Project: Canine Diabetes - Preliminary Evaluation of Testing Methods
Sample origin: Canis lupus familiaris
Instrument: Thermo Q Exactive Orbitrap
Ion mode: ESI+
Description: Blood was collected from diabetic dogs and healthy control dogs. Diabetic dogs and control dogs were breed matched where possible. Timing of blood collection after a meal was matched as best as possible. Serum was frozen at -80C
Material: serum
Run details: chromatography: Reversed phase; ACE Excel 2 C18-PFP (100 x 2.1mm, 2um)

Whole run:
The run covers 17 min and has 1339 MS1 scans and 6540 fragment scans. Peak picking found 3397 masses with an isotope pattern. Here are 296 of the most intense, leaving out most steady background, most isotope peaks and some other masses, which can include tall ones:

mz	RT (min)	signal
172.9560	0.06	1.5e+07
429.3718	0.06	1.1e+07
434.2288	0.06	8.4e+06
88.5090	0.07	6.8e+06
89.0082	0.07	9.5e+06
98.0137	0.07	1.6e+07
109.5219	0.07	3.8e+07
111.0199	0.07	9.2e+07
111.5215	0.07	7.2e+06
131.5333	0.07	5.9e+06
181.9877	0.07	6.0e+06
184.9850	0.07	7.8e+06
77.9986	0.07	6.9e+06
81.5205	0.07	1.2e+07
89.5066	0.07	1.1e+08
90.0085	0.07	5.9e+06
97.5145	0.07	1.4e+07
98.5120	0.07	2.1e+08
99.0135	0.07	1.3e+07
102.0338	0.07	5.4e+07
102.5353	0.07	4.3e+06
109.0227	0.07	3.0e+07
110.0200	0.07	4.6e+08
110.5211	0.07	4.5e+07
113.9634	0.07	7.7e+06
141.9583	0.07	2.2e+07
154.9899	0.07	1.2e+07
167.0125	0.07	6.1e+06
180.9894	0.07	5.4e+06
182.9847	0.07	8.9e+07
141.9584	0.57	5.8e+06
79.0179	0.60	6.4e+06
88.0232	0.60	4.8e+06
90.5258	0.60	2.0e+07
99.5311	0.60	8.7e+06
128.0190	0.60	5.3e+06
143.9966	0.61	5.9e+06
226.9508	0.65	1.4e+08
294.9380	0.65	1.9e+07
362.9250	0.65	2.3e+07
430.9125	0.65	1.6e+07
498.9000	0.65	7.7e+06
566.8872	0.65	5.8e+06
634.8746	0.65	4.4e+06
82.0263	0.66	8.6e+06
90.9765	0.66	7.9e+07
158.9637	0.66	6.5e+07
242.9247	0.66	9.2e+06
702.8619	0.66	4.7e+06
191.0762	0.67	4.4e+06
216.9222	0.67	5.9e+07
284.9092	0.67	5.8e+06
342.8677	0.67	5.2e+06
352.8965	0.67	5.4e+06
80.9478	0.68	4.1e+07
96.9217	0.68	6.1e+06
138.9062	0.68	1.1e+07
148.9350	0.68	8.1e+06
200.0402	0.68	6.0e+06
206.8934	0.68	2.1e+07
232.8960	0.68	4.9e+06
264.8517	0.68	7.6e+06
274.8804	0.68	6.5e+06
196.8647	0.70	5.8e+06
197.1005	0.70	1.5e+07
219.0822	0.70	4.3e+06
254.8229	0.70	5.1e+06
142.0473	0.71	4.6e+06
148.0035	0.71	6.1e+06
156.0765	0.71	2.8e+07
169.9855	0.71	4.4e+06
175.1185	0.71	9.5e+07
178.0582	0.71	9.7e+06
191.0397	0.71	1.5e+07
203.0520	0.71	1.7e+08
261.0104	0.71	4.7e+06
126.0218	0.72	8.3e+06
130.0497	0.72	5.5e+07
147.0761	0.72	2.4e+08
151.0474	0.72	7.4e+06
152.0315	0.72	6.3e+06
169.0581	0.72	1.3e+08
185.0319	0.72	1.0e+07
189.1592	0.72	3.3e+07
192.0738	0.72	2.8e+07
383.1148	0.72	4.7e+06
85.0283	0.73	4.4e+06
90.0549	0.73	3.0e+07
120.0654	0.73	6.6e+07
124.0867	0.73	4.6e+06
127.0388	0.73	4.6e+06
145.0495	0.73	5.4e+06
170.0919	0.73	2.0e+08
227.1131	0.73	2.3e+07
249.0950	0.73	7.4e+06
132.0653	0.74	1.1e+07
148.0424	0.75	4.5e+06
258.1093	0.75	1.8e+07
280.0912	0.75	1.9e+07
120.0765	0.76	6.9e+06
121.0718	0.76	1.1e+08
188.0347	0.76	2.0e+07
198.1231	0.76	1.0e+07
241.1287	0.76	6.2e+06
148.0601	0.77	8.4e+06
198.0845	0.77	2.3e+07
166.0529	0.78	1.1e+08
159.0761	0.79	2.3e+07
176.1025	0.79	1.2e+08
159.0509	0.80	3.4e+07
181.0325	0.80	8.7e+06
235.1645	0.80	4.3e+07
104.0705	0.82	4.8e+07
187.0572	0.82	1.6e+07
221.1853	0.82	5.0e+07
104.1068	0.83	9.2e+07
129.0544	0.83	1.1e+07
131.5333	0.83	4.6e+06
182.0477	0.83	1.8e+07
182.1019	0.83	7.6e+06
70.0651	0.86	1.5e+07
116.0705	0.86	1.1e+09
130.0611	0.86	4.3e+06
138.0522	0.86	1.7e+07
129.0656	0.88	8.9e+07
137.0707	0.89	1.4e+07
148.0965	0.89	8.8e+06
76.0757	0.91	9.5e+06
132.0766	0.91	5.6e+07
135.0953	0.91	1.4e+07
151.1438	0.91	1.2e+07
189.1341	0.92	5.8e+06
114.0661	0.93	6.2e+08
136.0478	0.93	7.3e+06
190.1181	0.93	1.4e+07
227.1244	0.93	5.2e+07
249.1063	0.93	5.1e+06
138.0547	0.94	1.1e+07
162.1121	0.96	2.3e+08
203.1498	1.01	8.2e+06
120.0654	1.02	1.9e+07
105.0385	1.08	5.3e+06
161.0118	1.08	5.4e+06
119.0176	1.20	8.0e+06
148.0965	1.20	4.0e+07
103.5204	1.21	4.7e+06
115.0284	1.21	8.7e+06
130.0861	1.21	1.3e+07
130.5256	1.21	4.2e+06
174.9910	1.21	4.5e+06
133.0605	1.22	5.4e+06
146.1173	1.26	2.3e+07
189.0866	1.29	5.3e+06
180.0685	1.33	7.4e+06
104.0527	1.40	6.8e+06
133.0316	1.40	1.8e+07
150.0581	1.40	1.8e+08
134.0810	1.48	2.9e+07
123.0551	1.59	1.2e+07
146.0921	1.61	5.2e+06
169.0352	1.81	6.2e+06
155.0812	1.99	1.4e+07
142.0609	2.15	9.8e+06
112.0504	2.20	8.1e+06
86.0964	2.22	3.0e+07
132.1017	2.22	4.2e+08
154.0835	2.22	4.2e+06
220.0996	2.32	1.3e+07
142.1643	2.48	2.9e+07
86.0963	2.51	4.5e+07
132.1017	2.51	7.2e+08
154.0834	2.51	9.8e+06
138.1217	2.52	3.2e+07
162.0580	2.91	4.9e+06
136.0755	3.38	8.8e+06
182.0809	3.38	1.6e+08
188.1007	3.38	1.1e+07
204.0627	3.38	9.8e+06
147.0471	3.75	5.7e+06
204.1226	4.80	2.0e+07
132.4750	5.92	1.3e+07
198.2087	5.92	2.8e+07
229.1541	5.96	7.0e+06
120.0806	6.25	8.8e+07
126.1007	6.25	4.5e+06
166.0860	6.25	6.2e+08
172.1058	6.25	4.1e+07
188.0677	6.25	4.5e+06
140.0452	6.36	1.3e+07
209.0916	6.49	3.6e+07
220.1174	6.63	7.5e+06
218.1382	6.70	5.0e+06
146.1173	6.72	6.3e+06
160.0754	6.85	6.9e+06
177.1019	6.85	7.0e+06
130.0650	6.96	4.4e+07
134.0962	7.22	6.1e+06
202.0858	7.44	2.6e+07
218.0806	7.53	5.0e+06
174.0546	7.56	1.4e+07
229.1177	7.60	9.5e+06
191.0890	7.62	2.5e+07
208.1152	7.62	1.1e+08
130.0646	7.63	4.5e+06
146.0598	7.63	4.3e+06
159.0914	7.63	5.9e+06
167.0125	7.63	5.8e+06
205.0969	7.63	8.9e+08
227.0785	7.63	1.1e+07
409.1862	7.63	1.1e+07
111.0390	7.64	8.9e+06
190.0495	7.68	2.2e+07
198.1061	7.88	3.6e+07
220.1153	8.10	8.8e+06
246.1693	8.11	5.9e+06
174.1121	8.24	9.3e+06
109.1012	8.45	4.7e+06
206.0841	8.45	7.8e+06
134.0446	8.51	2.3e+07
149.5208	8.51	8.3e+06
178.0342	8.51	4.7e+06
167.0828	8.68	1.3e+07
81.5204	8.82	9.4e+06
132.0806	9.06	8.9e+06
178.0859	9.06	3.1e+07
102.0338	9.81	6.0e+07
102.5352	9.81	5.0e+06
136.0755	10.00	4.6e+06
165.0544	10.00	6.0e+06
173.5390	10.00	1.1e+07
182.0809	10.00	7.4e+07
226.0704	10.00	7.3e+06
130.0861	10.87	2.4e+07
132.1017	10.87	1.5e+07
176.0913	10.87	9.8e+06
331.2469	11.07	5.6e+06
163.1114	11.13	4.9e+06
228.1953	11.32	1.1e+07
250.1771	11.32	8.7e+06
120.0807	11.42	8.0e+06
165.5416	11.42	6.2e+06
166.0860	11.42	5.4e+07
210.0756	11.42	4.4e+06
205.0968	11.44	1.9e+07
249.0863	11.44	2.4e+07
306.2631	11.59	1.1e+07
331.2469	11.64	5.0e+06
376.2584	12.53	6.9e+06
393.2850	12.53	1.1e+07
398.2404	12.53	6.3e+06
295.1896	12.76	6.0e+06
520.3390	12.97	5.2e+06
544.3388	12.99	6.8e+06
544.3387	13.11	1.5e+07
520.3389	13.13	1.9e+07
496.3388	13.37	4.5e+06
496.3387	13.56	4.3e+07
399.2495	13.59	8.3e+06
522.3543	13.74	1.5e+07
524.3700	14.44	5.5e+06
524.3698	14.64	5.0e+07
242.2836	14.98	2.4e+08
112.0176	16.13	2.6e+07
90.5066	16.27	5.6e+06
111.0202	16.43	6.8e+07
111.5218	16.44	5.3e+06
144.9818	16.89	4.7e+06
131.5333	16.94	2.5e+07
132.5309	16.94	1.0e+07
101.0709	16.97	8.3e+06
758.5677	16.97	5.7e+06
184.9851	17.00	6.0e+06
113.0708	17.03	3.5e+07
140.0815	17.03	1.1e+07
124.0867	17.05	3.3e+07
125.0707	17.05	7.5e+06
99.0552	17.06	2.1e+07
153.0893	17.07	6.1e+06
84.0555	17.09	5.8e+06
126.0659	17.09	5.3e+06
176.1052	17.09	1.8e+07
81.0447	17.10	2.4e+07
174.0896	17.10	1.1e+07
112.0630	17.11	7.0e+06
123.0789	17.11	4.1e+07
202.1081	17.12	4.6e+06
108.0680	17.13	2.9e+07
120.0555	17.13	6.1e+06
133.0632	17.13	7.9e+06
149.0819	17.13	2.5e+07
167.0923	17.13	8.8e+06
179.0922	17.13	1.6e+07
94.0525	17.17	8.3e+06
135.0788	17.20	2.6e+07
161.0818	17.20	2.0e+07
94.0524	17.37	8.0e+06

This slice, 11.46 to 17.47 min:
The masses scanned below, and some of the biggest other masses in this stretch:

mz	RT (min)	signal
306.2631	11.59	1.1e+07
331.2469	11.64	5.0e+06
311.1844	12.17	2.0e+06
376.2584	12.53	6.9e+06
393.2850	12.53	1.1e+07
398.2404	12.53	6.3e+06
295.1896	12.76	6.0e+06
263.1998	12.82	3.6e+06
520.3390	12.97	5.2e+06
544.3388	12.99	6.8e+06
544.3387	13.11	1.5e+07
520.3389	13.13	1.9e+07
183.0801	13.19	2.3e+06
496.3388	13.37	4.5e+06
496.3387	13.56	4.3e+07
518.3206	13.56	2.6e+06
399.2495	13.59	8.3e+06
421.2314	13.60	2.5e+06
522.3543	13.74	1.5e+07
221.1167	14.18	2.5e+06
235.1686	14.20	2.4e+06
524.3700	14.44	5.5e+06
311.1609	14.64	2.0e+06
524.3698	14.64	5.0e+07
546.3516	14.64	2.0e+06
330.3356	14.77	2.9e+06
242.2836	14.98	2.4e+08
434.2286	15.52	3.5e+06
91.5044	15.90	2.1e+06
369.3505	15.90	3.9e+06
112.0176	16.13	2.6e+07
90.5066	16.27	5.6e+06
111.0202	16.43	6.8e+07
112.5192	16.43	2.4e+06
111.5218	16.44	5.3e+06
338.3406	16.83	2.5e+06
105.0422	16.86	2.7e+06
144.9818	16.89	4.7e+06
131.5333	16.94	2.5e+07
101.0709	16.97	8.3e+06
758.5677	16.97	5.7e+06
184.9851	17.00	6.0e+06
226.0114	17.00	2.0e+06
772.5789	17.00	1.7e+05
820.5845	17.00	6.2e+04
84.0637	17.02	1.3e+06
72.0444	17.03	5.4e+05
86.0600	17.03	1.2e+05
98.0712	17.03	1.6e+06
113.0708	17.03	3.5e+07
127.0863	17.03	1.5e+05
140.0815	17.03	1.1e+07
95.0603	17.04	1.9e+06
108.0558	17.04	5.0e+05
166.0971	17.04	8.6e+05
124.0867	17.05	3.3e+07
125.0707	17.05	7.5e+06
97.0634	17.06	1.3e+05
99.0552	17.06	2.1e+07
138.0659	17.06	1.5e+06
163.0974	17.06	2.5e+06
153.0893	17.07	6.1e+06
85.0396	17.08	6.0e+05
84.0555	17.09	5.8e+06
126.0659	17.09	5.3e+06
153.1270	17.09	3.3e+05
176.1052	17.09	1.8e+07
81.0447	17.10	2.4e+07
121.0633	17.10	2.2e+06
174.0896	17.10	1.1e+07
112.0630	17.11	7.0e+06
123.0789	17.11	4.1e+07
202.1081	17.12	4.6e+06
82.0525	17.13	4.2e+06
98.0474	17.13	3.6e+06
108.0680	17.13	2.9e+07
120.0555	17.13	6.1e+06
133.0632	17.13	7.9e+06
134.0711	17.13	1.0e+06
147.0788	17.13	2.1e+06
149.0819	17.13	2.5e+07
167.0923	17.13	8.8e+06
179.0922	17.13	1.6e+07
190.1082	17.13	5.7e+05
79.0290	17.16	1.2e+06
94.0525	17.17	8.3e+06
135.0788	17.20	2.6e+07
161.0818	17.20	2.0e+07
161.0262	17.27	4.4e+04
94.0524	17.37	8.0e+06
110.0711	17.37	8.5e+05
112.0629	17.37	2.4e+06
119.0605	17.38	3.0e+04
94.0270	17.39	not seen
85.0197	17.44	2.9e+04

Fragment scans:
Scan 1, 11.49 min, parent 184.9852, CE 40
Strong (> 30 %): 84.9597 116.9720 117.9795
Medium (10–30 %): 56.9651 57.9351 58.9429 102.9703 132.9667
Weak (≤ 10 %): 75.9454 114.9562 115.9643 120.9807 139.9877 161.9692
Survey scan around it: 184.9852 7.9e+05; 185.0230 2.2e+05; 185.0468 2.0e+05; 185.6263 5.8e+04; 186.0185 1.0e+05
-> Likely inorganic or metal-containing ion.

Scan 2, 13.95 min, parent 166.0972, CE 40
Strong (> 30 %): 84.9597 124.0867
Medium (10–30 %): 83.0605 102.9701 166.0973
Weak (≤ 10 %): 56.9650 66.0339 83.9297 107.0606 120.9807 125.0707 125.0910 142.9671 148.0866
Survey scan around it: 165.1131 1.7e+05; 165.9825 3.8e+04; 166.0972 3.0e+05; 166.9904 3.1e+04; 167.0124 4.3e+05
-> Ion formula probably C8H12N3O+.
Peak formulas, by exact mass: 166.0973 C8H12N3O+ (precursor) | 124.0867 C6H10N3+ loss of C2H2O | 107.0606 C6H7N2+ loss of C2H5NO | 83.0605 C4H7N2+ loss of C4H5NO
Ranked candidates for C8H11N3O [M+H]+: N-(4,6-dimethylpyrimidin-2-yl)acetamide, CC(=O)Nc1nc(C)cc(C)n1 0.04 | 1-(4,6-dimethyl-1,3,5-triazin-2-yl)propan-2-one, CC(=O)Cc1nc(C)nc(C)n1 0.03 | N-(2,6-dimethylpyrimidin-4-yl)acetamide, CC(=O)Nc1cc(C)nc(C)n1 (in silico) 0.03 | other 0.90

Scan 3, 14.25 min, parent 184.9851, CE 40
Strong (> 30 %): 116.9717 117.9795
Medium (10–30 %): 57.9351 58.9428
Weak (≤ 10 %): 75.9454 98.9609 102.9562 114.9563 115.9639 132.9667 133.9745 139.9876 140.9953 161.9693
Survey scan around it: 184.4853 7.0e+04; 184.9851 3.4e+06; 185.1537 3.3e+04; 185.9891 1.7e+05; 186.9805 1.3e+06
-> Likely inorganic or metal-containing ion.

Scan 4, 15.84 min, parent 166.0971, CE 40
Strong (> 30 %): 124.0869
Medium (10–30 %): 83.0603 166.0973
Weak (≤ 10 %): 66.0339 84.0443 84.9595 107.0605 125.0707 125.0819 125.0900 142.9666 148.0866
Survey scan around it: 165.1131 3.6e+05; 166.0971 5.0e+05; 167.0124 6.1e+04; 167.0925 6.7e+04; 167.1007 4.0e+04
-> Likely formula C8H11N3O ([M+H]+, ion C8H12N3O+).
Peak formulas, by exact mass: 166.0973 C8H12N3O+ (precursor) | 148.0866 C8H10N3+ loss of H2O | 125.0707 C6H9N2O+ loss of C2H3N | 124.0869 C6H10N3+ loss of C2H2O | 107.0605 C6H7N2+ loss of C2H5NO | 84.0443 C4H6NO+ loss of C4H6N2 | 83.0603 C4H7N2+ loss of C4H5NO

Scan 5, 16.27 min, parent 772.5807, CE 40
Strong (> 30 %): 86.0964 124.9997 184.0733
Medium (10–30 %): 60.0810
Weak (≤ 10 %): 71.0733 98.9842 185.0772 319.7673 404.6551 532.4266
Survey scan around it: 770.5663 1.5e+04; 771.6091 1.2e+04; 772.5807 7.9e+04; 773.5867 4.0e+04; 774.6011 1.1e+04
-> The ion is C43H83NO8P+. Class: Glycerophospholipids.
Peak formulas, by exact mass: 184.0733 C5H15NO4P+ | 124.9997 C2H6O4P+ | 86.0964 C5H12N+ | 60.0810 C3H10N+

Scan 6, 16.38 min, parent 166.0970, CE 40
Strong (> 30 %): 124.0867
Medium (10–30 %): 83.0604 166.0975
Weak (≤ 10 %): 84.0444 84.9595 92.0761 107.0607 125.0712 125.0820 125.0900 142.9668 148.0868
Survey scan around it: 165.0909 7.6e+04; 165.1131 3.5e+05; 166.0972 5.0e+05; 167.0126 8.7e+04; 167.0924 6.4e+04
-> Likely formula C8H11N3O ([M+H]+, ion C8H12N3O+).
Peak formulas, by exact mass: 166.0975 C8H12N3O+ (precursor) | 125.0712 C6H9N2O+ loss of C2H3N | 124.0867 C6H10N3+ loss of C2H2O | 107.0607 C6H7N2+ loss of C2H5NO | 84.0444 C4H6NO+ loss of C4H6N2 | 83.0604 C4H7N2+ loss of C4H5NO

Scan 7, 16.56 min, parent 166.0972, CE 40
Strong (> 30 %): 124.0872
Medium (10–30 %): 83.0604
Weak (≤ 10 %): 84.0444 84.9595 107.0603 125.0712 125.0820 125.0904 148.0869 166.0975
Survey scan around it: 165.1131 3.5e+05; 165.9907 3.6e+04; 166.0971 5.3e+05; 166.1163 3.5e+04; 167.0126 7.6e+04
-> Likely formula C8H11N3O ([M+H]+, ion C8H12N3O+).
Peak formulas, by exact mass: 166.0975 C8H12N3O+ (precursor) | 148.0869 C8H10N3+ loss of H2O | 125.0712 C6H9N2O+ loss of C2H3N | 124.0872 C6H10N3+ loss of C2H2O | 107.0603 C6H7N2+ loss of C2H5NO | 84.0444 C4H6NO+ loss of C4H6N2 | 83.0604 C4H7N2+ loss of C4H5NO

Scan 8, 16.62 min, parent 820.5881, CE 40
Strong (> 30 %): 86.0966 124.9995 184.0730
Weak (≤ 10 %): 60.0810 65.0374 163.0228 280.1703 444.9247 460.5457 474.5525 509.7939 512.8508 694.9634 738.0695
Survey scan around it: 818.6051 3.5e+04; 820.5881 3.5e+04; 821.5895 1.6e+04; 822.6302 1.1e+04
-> Likely formula C47H82NO8P ([M+H]+, ion C47H83NO8P+). Class: Glycerophospholipids.
Peak formulas, by exact mass: 280.1703 C19H22NO+ | 184.0730 C5H15NO4P+ | 124.9995 C2H6O4P+ | 86.0966 C5H12N+ | 60.0810 C3H10N+

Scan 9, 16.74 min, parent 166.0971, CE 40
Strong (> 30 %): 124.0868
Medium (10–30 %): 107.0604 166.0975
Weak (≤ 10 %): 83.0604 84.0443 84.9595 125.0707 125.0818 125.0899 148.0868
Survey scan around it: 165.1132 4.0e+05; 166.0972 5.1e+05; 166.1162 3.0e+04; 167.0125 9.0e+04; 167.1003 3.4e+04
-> Likely formula C8H11N3O ([M+H]+, ion C8H12N3O+).
Peak formulas, by exact mass: 166.0975 C8H12N3O+ (precursor) | 148.0868 C8H10N3+ loss of H2O | 125.0707 C6H9N2O+ loss of C2H3N | 124.0868 C6H10N3+ loss of C2H2O | 107.0604 C6H7N2+ loss of C2H5NO | 84.0443 C4H6NO+ loss of C4H6N2 | 83.0604 C4H7N2+ loss of C4H5NO

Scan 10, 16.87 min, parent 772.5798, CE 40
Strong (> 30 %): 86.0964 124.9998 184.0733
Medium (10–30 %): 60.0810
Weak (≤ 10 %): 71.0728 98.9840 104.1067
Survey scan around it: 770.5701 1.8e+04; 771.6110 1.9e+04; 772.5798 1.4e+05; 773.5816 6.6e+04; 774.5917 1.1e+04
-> The ion is C43H83NO8P+. Class: Glycerophospholipids.
Peak formulas, by exact mass: 184.0733 C5H15NO4P+ | 124.9998 C2H6O4P+ | 98.9840 H4O4P+ | 86.0964 C5H12N+ | 60.0810 C3H10N+

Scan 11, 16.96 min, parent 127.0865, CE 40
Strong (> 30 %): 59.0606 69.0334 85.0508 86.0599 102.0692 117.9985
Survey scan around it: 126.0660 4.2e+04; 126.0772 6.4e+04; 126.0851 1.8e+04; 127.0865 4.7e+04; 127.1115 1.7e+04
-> Ion formula probably C6H11N2O+.
Peak formulas, by exact mass: 86.0599 C4H8NO+ loss of C2H3N | 69.0334 C4H5O+ loss of C2H6N2 | 59.0606 C2H7N2+ loss of C4H4O

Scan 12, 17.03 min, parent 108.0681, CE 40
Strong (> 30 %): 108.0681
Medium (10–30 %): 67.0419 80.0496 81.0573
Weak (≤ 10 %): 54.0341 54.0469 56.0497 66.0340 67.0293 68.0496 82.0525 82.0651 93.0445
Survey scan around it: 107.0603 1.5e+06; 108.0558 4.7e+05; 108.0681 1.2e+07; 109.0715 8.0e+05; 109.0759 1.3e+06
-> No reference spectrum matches. No formula scored well. Losses from the precursor: HCN to 81.0573.

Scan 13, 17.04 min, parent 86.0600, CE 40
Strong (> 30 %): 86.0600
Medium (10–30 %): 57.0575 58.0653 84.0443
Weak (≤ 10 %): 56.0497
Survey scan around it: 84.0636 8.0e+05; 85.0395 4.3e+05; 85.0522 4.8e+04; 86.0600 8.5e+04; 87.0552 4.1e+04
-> Ion formula probably C4H8NO+.
Peak formulas, by exact mass: 86.0600 C4H8NO+ (precursor) | 58.0653 C3H8N+ loss of CO | 56.0497 C3H6N+ loss of CH2O

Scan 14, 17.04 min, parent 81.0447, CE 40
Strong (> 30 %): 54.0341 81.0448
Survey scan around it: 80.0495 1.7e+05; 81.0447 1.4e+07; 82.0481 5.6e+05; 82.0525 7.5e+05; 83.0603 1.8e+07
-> Likely formula C4H4N2 ([M+H]+, ion C4H5N2+).
Peak formulas, by exact mass: 81.0448 C4H5N2+ (precursor) | 54.0341 C3H4N+ loss of HCN
Ranked candidates for C4H4N2 [M+H]+: Pyrimidine, c1cncnc1 0.15 | Pyridazine, c1ccnnc1 0.07 | Pyrazine, c1cnccn1 0.07 | other 0.71

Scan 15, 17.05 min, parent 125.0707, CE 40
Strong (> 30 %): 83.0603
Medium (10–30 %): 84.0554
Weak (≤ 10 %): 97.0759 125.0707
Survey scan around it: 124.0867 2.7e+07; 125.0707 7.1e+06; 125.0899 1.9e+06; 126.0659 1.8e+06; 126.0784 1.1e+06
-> Likely formula C6H8N2O ([M+H]+, ion C6H9N2O+).
Peak formulas, by exact mass: 125.0707 C6H9N2O+ (precursor) | 97.0759 C5H9N2+ loss of CO | 83.0603 C4H7N2+ loss of C2H2O
Ranked candidates for C6H8N2O [M+H]+: 1-(1-methylimidazol-2-yl)ethanone, CC(=O)c1nccn1C 0.12 | other 0.88

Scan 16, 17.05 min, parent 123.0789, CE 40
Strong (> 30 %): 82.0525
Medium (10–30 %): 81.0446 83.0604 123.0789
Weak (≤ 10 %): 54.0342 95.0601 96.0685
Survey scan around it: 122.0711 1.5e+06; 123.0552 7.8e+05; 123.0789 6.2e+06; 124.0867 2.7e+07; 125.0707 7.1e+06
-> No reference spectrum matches. No formula scored well.

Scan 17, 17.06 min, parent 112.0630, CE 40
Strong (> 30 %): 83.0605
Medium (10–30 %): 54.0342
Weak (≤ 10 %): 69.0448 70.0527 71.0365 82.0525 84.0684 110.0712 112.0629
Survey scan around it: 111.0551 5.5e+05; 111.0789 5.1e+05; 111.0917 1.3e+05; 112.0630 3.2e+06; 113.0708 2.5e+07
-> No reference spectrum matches. No formula scored well.

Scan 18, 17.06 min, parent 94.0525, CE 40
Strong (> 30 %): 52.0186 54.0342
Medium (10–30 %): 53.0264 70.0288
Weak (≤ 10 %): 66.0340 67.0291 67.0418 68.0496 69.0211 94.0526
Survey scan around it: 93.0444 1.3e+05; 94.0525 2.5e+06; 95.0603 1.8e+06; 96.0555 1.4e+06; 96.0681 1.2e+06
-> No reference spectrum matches. No formula scored well.

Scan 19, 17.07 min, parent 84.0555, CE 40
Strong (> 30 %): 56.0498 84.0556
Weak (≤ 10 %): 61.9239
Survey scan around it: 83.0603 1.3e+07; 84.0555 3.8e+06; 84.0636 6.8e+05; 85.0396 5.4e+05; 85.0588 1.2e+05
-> The ion is C3H6N3+. This scan alone may not settle the call.

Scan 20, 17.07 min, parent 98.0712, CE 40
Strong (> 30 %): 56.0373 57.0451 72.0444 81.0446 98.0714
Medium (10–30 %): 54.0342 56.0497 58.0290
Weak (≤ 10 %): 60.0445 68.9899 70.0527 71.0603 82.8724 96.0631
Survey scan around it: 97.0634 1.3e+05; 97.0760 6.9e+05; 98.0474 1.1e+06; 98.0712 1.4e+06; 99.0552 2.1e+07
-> The ion is C4H8N3+.
Peak formulas, by exact mass: 98.0714 C4H8N3+ (precursor) | 81.0446 C4H5N2+ loss of NH3 | 57.0451 C2H5N2+ loss of C2H3N | 56.0497 C3H6N+ loss of CH2N2 | 54.0342 C3H4N+ loss of CH4N2

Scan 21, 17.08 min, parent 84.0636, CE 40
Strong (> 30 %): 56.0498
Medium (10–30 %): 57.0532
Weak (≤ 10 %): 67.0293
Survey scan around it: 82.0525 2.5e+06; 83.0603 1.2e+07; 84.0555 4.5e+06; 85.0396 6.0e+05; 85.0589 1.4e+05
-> Likely formula C4H6N2 ([M+H]+, ion C4H7N2+). The selected precursor is its M+1 isotope peak. The spectrum may be mixed.

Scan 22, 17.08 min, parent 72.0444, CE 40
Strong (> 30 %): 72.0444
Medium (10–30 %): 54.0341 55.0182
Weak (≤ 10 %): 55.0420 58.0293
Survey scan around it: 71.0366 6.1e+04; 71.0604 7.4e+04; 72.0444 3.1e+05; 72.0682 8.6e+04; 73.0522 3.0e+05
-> Likely formula C3H5NO ([M+H]+, ion C3H6NO+).
Peak formulas, by exact mass: 72.0444 C3H6NO+ (precursor) | 58.0293 C2H4NO+ loss of CH2 | 55.0182 C3H3O+ loss of NH3 | 54.0341 C3H4N+ loss of H2O

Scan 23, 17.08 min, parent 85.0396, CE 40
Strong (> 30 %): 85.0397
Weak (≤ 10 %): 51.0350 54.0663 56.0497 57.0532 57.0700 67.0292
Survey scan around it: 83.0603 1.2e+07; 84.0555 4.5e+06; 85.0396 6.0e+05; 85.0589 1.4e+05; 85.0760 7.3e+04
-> Ion formula probably C3H5N2O+. This scan alone may not settle the call.

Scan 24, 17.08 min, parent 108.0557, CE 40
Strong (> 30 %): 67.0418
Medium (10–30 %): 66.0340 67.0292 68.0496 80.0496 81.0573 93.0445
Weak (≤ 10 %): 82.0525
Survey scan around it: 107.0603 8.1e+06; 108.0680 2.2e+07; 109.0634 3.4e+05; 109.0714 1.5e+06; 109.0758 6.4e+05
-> Likely formula C5H5N3 ([M+H]+, ion C5H6N3+). The spectrum may be mixed.
Peak formulas, by exact mass: 68.0496 C4H6N+ loss of CN2 | 67.0292 C3H3N2+ loss of C2H3N | 66.0340 C4H4N+ loss of CH2N2

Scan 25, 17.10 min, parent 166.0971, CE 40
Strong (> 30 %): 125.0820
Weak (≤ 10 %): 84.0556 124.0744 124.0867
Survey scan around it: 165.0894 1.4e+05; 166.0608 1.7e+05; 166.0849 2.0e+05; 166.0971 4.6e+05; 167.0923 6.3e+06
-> The ion is C8H12N3O+. This scan alone may not settle the call. Some main peaks are unassigned, so the spectrum may be mixed.

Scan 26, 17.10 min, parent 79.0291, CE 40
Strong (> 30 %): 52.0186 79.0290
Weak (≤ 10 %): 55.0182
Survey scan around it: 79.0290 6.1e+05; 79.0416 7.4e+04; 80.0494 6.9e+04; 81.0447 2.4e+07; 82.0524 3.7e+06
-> Likely formula C4H2N2 ([M+H]+, ion C4H3N2+).
Peak formulas, by exact mass: 79.0290 C4H3N2+ (precursor) | 52.0186 C3H2N+ loss of HCN

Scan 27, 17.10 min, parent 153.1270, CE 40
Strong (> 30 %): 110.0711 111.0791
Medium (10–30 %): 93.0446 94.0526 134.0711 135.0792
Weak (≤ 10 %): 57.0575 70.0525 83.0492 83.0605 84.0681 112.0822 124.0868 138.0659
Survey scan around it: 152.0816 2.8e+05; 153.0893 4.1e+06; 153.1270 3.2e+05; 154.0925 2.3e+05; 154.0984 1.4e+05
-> The ion is C10H17O+. This scan alone may not settle the call. The spectrum may be mixed.

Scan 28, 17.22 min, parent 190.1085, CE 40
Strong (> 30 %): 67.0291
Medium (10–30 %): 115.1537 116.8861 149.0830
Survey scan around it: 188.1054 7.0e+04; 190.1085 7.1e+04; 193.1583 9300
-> Likely formula C9H11N5 ([M+H]+, ion C9H12N5+).
Peak formulas, by exact mass: 149.0830 C7H9N4+ loss of C2H3N | 67.0291 C3H3N2+

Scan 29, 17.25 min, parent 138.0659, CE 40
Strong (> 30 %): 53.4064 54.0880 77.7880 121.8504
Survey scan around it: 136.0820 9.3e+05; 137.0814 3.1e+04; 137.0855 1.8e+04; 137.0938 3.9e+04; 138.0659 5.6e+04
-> The ion is C6H8N3O+. This scan alone may not settle the call. Some main peaks are unassigned, so the spectrum may be mixed.

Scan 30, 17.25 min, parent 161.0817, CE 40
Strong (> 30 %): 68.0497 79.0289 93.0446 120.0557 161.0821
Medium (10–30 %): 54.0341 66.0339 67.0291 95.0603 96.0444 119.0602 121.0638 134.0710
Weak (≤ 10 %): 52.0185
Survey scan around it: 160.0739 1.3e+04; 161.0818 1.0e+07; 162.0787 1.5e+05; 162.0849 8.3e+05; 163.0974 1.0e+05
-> The ion is C8H9N4+.
Peak formulas, by exact mass: 161.0821 C8H9N4+ (precursor) | 134.0710 C7H8N3+ loss of HCN | 121.0638 C6H7N3+• | 120.0557 C6H6N3+ loss of C2H3N | 119.0602 C7H7N2+ loss of CH2N2 | 95.0603 C5H7N2+ loss of C3H2N2 | 93.0446 C5H5N2+ loss of C3H4N2 | 79.0289 C4H3N2+ loss of C4H6N2 | 68.0497 C4H6N+ loss of C4H3N3 | 67.0291 C3H3N2+ loss of C5H6N2 | 66.0339 C4H4N+ loss of C4H5N3 | 54.0341 C3H4N+ | 52.0185 C3H2N+

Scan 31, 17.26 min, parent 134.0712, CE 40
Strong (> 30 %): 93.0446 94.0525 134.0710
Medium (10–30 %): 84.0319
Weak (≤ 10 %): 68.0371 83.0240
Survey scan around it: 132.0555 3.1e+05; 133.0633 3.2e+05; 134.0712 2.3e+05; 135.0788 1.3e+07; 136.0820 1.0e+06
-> The ion is C7H8N3+.
Peak formulas, by exact mass: 134.0710 C7H8N3+ (precursor) | 94.0525 C5H6N2+• | 93.0446 C5H5N2+ loss of C2H3N

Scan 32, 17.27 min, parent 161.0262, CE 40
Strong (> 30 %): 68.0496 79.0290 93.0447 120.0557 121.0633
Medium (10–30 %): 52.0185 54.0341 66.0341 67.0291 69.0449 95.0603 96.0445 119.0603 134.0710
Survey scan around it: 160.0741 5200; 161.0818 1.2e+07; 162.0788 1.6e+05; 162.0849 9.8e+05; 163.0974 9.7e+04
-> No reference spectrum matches. No formula scored well. The spectrum may be mixed.

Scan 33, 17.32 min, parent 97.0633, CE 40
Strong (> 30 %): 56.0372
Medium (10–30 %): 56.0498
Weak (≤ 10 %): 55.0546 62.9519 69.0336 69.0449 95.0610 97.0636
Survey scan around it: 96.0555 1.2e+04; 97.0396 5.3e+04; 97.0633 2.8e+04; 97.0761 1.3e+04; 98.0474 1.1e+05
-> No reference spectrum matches. No formula scored well. The spectrum may be mixed.

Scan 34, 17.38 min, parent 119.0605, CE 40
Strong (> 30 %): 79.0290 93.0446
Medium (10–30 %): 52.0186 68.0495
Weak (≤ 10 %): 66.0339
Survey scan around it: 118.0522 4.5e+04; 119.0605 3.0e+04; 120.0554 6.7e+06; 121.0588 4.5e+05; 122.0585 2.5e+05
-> Ion formula probably C7H7N2+.
Peak formulas, by exact mass: 93.0446 C5H5N2+ loss of C2H2 | 79.0290 C4H3N2+ loss of C3H4 | 52.0186 C3H2N+ loss of C4H5N

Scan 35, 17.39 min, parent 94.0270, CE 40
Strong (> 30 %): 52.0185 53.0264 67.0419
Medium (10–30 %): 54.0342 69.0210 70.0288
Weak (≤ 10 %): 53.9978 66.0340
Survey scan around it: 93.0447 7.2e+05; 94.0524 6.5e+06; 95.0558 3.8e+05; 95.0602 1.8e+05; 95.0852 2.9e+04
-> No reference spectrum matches. No formula scored well. The spectrum may be mixed.

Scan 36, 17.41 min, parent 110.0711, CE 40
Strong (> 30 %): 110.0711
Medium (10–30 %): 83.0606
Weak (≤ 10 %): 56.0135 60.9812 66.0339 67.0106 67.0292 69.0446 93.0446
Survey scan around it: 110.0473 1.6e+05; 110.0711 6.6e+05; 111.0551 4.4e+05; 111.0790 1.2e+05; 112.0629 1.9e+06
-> Likely formula C5H7N3 ([M+H]+, ion C5H8N3+).
Peak formulas, by exact mass: 110.0711 C5H8N3+ (precursor) | 93.0446 C5H5N2+ loss of NH3 | 83.0606 C4H7N2+ loss of HCN | 69.0446 C3H5N2+ loss of C2H3N | 67.0292 C3H3N2+ loss of C2H5N | 66.0339 C4H4N+ loss of CH4N2
Ranked candidates for C5H7N3 [M+H]+: 3,4-diaminopyridine, N=c1cc[nH]cc1N 0.16 | 5-methylpyrazin-2-amine, Cc1cnc(N)cn1 0.04 | 3-methylpyrazin-2-amine, Cc1nccnc1N 0.04 | other 0.76

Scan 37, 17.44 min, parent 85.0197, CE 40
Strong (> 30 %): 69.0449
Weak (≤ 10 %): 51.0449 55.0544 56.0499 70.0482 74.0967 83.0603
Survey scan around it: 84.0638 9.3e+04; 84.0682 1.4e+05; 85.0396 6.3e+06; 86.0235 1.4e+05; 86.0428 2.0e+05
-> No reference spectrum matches. No formula scored well. The spectrum may be mixed.

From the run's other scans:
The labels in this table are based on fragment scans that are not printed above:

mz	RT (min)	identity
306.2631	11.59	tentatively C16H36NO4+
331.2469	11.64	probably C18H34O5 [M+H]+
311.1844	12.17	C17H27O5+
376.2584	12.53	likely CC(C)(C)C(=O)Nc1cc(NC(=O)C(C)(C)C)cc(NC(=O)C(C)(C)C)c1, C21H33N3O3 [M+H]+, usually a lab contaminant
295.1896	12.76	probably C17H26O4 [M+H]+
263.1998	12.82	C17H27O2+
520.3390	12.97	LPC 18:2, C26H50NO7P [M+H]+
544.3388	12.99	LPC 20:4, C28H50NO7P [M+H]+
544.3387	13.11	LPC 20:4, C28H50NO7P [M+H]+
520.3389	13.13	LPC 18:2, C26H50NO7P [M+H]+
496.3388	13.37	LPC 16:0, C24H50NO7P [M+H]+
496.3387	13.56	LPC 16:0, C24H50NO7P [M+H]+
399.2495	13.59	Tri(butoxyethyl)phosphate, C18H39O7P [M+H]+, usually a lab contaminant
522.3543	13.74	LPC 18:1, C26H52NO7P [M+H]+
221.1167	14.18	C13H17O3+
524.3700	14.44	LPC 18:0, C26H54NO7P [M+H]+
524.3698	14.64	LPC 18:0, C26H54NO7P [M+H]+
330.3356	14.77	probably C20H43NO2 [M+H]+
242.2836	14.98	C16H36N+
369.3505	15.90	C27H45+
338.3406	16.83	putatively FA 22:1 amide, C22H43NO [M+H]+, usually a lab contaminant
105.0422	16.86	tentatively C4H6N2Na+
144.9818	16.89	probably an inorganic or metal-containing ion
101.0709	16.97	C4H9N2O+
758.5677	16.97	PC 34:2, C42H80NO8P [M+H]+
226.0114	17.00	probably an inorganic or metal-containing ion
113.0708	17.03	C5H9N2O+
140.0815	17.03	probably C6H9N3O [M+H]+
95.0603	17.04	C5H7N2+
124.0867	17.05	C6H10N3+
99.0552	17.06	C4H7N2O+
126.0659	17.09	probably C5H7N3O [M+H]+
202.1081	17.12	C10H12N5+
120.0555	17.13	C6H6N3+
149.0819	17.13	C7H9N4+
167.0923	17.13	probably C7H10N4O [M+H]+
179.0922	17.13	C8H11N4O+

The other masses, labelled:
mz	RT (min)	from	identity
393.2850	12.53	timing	probably [M+NH4]+ of the molecule that gives 376.2584 (C21H33N3O3), usually a lab contaminant
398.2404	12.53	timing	probably [M+Na]+ of the molecule that gives 376.2584 (C21H33N3O3), usually a lab contaminant
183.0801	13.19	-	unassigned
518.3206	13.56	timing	probably [M+Na]+ of the molecule that gives 496.3387 (LPC 16:0)
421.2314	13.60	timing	probably [M+Na]+ of the molecule that gives 399.2495 (Tri(butoxyethyl)phosphate), usually a lab contaminant
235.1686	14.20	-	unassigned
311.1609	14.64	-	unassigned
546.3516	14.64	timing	probably [M+Na]+ of the molecule that gives 524.3698 (LPC 18:0)
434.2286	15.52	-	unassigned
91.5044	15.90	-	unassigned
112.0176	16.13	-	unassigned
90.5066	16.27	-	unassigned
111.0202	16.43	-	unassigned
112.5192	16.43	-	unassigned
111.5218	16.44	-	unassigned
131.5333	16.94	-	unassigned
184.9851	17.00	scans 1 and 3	probably an inorganic or metal-containing ion
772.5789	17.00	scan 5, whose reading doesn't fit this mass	unassigned
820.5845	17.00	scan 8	probably C47H82NO8P [M+H]+
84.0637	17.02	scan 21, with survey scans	probably an isotope peak of 83.0603
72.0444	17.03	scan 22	probably C3H5NO [M+H]+
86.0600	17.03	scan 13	tentatively C4H8NO+
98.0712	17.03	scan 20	C4H8N3+
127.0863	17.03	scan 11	tentatively C6H11N2O+
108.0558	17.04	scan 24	probably C5H5N3 [M+H]+ (the spectrum may be mixed)
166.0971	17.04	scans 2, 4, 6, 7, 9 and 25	probably C8H11N3O [M+H]+
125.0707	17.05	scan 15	probably C6H8N2O [M+H]+
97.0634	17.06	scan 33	unassigned
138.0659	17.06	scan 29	probably C6H8N3O+ (the spectrum may be mixed)
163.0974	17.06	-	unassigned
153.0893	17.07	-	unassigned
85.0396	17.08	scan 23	tentatively C3H5N2O+
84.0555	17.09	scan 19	probably C3H6N3+
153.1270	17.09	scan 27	probably C10H17O+ (the spectrum may be mixed)
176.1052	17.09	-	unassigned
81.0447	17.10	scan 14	probably C4H4N2 [M+H]+
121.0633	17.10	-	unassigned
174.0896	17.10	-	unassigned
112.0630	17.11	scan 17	unassigned
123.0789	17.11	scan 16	unassigned
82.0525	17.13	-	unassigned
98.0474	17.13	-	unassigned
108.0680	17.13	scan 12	unassigned
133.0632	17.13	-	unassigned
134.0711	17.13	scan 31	C7H8N3+
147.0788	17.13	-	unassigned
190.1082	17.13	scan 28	probably C9H11N5 [M+H]+
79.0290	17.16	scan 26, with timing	C4H3N2+, probably an in-source fragment of the molecule that gives 161.0818 (C8H9N4+)
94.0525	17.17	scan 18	unassigned
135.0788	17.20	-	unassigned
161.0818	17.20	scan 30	C8H9N4+
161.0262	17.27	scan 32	unassigned
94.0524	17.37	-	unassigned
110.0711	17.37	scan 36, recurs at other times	probably C5H7N3 [M+H]+ (perhaps background, or a peak's tail)
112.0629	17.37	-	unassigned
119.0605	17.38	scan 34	tentatively C7H7N2+
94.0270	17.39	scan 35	unassigned
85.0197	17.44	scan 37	unassigned

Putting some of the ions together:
- At 12.53 min, 3 masses probably come from one molecule, likely CC(C)(C)C(=O)Nc1cc(NC(=O)C(C)(C)C)cc(NC(=O)C(C)(C)C)c1 (C21H33N3O3), usually a lab contaminant: 376.2584 [M+H]+, 398.2404 [M+Na]+ and 393.2850 [M+NH4]+.
- At 13.56 min, 2 masses probably come from one molecule, LPC 16:0 (C24H50NO7P): 496.3387 [M+H]+ and 518.3206 [M+Na]+.
- At 13.59 min, 2 masses probably come from one molecule, Tri(butoxyethyl)phosphate (C18H39O7P), usually a lab contaminant: 399.2495 [M+H]+ and 421.2314 [M+Na]+.
- At 14.64 min, 2 masses probably come from one molecule, LPC 18:0 (C26H54NO7P): 524.3698 [M+H]+ and 546.3516 [M+Na]+.